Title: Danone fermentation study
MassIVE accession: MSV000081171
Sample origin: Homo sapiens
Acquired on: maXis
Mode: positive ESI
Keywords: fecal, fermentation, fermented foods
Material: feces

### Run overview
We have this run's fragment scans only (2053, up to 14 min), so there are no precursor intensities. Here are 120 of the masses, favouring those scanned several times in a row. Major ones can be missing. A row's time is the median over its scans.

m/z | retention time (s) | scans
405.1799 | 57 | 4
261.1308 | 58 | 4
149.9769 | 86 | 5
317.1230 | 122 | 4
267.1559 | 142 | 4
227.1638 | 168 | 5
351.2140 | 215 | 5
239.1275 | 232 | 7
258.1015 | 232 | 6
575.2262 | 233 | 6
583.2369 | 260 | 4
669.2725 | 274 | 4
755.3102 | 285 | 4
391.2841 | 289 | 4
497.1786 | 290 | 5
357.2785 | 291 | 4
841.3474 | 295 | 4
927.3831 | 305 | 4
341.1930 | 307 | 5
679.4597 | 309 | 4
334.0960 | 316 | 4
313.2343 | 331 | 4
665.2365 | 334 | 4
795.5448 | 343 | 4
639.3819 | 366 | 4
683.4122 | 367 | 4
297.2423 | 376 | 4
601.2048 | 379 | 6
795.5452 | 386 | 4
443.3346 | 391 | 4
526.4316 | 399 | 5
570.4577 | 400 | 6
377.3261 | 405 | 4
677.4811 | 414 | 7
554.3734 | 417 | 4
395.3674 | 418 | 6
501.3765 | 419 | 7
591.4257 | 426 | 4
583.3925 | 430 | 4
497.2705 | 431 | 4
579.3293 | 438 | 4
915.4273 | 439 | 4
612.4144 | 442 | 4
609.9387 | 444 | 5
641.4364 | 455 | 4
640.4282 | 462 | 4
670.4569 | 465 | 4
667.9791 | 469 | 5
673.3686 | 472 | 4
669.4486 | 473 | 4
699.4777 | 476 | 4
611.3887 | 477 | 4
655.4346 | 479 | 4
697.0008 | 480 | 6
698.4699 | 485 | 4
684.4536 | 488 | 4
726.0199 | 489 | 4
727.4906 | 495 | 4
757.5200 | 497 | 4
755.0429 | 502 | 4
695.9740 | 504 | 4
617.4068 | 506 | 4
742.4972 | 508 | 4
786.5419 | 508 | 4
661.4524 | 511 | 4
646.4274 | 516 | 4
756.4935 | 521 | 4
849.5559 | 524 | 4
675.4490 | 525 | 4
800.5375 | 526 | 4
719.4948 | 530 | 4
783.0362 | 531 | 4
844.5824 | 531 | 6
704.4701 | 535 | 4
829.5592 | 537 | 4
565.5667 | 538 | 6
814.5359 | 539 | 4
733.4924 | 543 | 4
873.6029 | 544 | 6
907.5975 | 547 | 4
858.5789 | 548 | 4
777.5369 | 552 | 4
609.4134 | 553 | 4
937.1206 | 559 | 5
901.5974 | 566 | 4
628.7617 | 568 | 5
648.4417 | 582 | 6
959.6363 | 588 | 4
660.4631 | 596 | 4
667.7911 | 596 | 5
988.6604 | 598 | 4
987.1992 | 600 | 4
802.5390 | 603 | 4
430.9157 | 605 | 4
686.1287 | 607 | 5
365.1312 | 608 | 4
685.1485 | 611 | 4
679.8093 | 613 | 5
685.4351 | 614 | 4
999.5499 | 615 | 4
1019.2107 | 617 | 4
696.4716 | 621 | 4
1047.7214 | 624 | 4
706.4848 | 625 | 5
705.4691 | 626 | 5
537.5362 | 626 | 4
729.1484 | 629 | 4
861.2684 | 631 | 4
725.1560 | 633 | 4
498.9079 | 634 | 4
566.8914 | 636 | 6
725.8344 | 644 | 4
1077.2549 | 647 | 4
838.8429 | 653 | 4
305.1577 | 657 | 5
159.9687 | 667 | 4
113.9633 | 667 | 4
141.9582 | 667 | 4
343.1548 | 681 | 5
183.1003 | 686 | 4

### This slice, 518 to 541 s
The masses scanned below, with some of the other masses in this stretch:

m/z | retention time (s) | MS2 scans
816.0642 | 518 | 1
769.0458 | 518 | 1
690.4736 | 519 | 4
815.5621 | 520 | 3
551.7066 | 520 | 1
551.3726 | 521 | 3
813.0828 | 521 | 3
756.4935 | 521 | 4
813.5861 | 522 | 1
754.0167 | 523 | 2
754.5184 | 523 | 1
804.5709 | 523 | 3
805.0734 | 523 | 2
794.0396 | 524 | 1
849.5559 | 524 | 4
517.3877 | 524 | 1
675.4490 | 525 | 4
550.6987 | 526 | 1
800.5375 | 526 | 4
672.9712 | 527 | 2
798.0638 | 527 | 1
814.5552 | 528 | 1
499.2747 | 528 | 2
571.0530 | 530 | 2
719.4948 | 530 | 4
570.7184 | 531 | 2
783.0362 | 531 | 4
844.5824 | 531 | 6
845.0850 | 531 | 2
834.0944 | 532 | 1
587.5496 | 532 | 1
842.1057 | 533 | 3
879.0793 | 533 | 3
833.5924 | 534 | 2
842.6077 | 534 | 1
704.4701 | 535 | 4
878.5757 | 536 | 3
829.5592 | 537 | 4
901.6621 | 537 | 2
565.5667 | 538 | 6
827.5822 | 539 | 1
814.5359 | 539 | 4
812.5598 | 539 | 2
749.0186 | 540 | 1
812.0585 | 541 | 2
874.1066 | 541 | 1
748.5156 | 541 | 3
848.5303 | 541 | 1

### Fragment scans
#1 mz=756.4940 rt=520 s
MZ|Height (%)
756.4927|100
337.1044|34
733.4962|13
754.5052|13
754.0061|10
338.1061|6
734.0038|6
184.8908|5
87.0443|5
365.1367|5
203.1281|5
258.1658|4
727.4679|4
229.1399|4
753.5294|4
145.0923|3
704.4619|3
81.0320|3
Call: Ion formula probably C40H70NO12+. This scan alone may not settle the call.

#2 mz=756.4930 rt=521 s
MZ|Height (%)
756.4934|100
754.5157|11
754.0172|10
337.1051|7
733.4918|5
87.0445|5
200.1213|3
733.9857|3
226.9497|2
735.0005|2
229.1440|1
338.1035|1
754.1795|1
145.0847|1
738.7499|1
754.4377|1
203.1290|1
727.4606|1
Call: Ion formula probably C40H70NO12+. This scan alone may not settle the call.

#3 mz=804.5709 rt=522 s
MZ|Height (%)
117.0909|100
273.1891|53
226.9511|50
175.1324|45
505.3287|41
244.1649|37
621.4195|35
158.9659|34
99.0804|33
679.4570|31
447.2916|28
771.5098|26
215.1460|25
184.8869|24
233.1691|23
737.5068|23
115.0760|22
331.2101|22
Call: Low-mass fragments fit 117.0909 C6H13O2+, 115.0760 C6H11O2+, 99.0804 C6H11O+.

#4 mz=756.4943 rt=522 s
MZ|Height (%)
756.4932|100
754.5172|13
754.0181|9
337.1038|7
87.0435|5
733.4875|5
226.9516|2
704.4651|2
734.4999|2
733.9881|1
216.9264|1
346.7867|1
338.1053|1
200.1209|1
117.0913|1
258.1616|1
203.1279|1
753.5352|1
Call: Low-mass fragments fit 117.0913 C6H13O2+, 87.0435 C4H7O2+.

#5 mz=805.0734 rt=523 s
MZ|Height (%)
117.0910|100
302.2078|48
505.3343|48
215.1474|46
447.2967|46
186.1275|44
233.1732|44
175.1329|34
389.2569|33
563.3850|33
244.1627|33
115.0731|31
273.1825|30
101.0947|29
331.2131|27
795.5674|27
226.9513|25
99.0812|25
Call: Low-mass fragments fit 117.0910 C6H13O2+, 99.0812 C6H11O+.

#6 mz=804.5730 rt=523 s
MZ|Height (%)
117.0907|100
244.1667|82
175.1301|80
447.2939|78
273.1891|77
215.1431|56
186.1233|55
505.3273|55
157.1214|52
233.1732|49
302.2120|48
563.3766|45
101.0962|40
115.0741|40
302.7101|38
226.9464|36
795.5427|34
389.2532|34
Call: Low-mass fragments fit 101.0962 C6H13O+.

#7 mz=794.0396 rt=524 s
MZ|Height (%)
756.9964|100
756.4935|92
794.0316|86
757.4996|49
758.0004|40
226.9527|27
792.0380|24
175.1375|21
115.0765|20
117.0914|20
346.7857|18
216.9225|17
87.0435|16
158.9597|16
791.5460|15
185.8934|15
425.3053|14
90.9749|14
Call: Low-mass fragments fit 117.0914 C6H13O2+, 87.0435 C4H7O2+.

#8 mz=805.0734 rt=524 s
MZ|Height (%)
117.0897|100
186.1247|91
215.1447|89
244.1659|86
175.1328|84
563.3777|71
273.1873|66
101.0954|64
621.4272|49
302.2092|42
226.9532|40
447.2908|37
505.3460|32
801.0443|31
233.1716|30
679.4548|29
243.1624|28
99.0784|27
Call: Not annotated.

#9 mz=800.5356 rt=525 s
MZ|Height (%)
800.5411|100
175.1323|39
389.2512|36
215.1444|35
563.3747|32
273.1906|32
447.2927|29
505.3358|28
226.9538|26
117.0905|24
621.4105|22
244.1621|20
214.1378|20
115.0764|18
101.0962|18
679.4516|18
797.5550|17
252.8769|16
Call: Low-mass fragments fit 101.0962 C6H13O+.

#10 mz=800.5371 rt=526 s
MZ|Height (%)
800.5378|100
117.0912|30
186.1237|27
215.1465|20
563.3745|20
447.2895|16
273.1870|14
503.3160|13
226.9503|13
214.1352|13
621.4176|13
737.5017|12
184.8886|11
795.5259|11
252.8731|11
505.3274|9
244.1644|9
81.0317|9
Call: Low-mass fragments fit 117.0912 C6H13O2+.

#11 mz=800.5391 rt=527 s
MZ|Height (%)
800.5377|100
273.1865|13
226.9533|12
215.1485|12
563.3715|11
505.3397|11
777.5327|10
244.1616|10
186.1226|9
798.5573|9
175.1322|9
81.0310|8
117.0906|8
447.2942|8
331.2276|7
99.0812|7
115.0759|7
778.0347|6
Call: Ion formula probably C43H79NO10P+. This scan alone may not settle the call.

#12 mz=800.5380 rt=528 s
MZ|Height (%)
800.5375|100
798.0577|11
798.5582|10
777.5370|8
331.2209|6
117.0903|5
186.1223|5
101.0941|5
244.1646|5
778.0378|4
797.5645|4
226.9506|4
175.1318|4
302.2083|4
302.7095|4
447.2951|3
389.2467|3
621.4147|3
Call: Ion formula probably C43H79NO10P+. This scan alone may not settle the call.

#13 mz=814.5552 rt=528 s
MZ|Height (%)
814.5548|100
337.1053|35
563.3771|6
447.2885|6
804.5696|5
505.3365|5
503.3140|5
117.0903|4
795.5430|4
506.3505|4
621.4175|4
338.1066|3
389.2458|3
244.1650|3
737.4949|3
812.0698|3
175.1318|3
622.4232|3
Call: Tentatively the lipid PS 36:0 (C42H82NO10P, [M+Na]+). This scan alone may not settle the call. (p = 0.54).
Annotated peaks: m/z 117.0903 C6H13O2+; m/z 175.1318 C9H19O3+; m/z 503.3140 C26H48O7P+; m/z 622.4232 C33H62NNaO6P+ loss of C9H20O4; m/z 814.5548 C42H82NNaO10P+ precursor

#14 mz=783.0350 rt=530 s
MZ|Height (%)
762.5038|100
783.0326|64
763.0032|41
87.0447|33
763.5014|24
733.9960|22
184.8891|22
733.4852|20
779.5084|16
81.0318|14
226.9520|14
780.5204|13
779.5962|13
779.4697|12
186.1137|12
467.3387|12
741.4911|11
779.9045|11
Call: Low-mass fragments fit 87.0447 C4H7O2+.

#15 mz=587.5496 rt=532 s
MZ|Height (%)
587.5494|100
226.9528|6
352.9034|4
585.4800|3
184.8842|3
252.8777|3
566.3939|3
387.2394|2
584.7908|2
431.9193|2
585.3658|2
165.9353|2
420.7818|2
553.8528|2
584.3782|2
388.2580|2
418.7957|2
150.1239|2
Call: Ion formula probably C36H72N2NaO2+. Another ion of the same compound would help confirm this.

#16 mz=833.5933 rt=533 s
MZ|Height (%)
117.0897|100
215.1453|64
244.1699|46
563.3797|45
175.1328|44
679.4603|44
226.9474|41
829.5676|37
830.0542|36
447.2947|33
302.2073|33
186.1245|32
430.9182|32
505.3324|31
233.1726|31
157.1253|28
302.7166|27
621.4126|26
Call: Unassigned.

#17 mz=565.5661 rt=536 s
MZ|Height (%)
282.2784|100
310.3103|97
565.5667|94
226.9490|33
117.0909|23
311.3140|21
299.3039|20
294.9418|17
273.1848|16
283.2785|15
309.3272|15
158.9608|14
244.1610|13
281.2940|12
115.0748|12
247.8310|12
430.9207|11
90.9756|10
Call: Ion formula probably C36H73N2O2+. (p = 0.81).
Annotated peaks: m/z 115.0748 C6H11O2+; m/z 117.0909 C6H13O2+; m/z 281.2940 C18H37N2+; m/z 282.2784 C18H36NO+; m/z 299.3039 C18H39N2O+; m/z 309.3272 C20H41N2+; m/z 310.3103 C20H40NO+; m/z 565.5667 C36H73N2O2+ precursor
Chance of each structure for C36H72N2O2 [M+H]+: N-[2-(hexadecanoylamino)ethyl]octadecanamide, CCCCCCCCCCCCCCCCCC(=O)NCCNC(=O)CCCCCCCCCCCCCCC, p=0.21; N-[4-(hexadecanoylamino)butyl]hexadecanamide, CCCCCCCCCCCCCCCC(=O)NCCCCNC(=O)CCCCCCCCCCCCCCC, p=0.10; other, p=0.69

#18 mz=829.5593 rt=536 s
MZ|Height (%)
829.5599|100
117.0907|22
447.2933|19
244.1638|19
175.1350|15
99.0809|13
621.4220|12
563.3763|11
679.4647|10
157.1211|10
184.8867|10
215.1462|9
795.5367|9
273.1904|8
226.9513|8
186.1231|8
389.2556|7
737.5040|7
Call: Low-mass fragments fit 99.0809 C6H11O+.

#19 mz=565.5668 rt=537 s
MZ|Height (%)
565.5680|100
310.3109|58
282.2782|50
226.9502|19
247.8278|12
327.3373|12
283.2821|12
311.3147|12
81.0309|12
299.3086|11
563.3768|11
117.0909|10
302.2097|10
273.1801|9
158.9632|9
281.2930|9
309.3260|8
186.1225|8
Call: Ion formula probably C36H73N2O2+.

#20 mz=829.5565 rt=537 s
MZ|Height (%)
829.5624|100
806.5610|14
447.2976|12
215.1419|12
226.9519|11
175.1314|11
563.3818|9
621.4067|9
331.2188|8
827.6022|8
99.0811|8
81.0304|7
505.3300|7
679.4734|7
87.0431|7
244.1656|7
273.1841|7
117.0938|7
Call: Low-mass fragments fit 99.0811 C6H11O+, 87.0431 C4H7O2+.

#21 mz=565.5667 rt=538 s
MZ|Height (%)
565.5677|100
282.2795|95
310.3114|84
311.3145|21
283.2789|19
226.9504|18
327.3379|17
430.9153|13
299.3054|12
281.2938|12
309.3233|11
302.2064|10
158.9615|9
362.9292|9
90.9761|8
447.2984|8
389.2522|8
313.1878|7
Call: [M+H]+ of C36H72N2O2; probably N-[2-(hexadecanoylamino)ethyl]octadecanamide, CCCCCCCCCCCCCCCCCC(=O)NCCNC(=O)CCCCCCCCCCCCCCC or a near isomer. This scan alone may not settle the call. (p = 0.71).
Annotated peaks: m/z 281.2938 C18H37N2+; m/z 282.2795 C18H36NO+; m/z 299.3054 C18H39N2O+; m/z 310.3114 C20H40NO+; m/z 327.3379 C20H43N2O+; m/z 565.5677 C36H73N2O2+ precursor

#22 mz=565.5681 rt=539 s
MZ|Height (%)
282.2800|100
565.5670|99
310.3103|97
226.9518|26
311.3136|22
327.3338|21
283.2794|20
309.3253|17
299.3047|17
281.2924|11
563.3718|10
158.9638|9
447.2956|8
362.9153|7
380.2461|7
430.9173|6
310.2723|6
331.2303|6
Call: Ion formula probably C36H73N2O2+. (p = 0.58).
Annotated peaks: m/z 282.2800 C18H36NO+; m/z 299.3047 C18H39N2O+; m/z 309.3253 C20H41N2+; m/z 310.2723 C19H36NO2+; m/z 310.3103 C20H40NO+; m/z 565.5670 C36H73N2O2+ precursor
Chance of each structure for C36H72N2O2 [M+H]+: N-[2-(hexadecanoylamino)ethyl]octadecanamide, CCCCCCCCCCCCCCCCCC(=O)NCCNC(=O)CCCCCCCCCCCCCCC, p=0.20; N-[4-(hexadecanoylamino)butyl]hexadecanamide, CCCCCCCCCCCCCCCC(=O)NCCCCNC(=O)CCCCCCCCCCCCCCC, p=0.08; other, p=0.72

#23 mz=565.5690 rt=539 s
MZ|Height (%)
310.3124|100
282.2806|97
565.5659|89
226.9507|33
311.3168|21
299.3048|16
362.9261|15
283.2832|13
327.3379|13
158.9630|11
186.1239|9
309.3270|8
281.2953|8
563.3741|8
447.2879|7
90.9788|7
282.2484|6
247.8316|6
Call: Ion formula probably C36H73N2O2+. This scan alone may not settle the call.

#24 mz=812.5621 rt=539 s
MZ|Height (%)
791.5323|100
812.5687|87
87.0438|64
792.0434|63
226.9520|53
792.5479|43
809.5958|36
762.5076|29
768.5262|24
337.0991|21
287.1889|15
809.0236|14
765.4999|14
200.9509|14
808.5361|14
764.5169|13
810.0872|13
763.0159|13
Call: Low-mass fragments fit 87.0438 C4H7O2+.

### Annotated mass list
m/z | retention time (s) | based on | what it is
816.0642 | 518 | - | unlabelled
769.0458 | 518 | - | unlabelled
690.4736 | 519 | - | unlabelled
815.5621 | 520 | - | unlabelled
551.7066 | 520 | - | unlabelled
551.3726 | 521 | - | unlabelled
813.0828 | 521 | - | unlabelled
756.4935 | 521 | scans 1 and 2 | tentatively C40H70NO12+
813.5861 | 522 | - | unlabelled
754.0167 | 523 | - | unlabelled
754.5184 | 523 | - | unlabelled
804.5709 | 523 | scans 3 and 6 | unlabelled
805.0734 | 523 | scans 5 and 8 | unlabelled
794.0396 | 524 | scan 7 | unlabelled
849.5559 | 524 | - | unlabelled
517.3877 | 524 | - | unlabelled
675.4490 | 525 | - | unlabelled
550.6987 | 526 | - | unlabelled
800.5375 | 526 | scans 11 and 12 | tentatively C43H79NO10P+
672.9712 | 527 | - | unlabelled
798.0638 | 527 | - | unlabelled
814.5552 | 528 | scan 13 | tentatively PS 36:0, C42H82NO10P [M+Na]+
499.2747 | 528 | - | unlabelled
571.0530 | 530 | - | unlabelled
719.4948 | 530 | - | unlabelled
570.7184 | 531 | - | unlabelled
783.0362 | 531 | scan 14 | unlabelled
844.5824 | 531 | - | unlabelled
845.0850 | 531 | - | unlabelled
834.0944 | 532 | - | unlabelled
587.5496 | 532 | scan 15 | tentatively C36H72N2NaO2+
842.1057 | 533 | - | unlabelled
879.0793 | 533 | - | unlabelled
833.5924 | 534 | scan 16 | unlabelled
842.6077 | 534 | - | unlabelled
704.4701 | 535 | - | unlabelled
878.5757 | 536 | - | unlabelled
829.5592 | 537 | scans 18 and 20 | unlabelled
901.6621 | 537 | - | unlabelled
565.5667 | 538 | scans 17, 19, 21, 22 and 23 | likely N-[2-(hexadecanoylamino)ethyl]octadecanamide or an isomer, C36H72N2O2 [M+H]+, usually a lab contaminant
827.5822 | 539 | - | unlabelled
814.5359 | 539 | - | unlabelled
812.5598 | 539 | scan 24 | unlabelled
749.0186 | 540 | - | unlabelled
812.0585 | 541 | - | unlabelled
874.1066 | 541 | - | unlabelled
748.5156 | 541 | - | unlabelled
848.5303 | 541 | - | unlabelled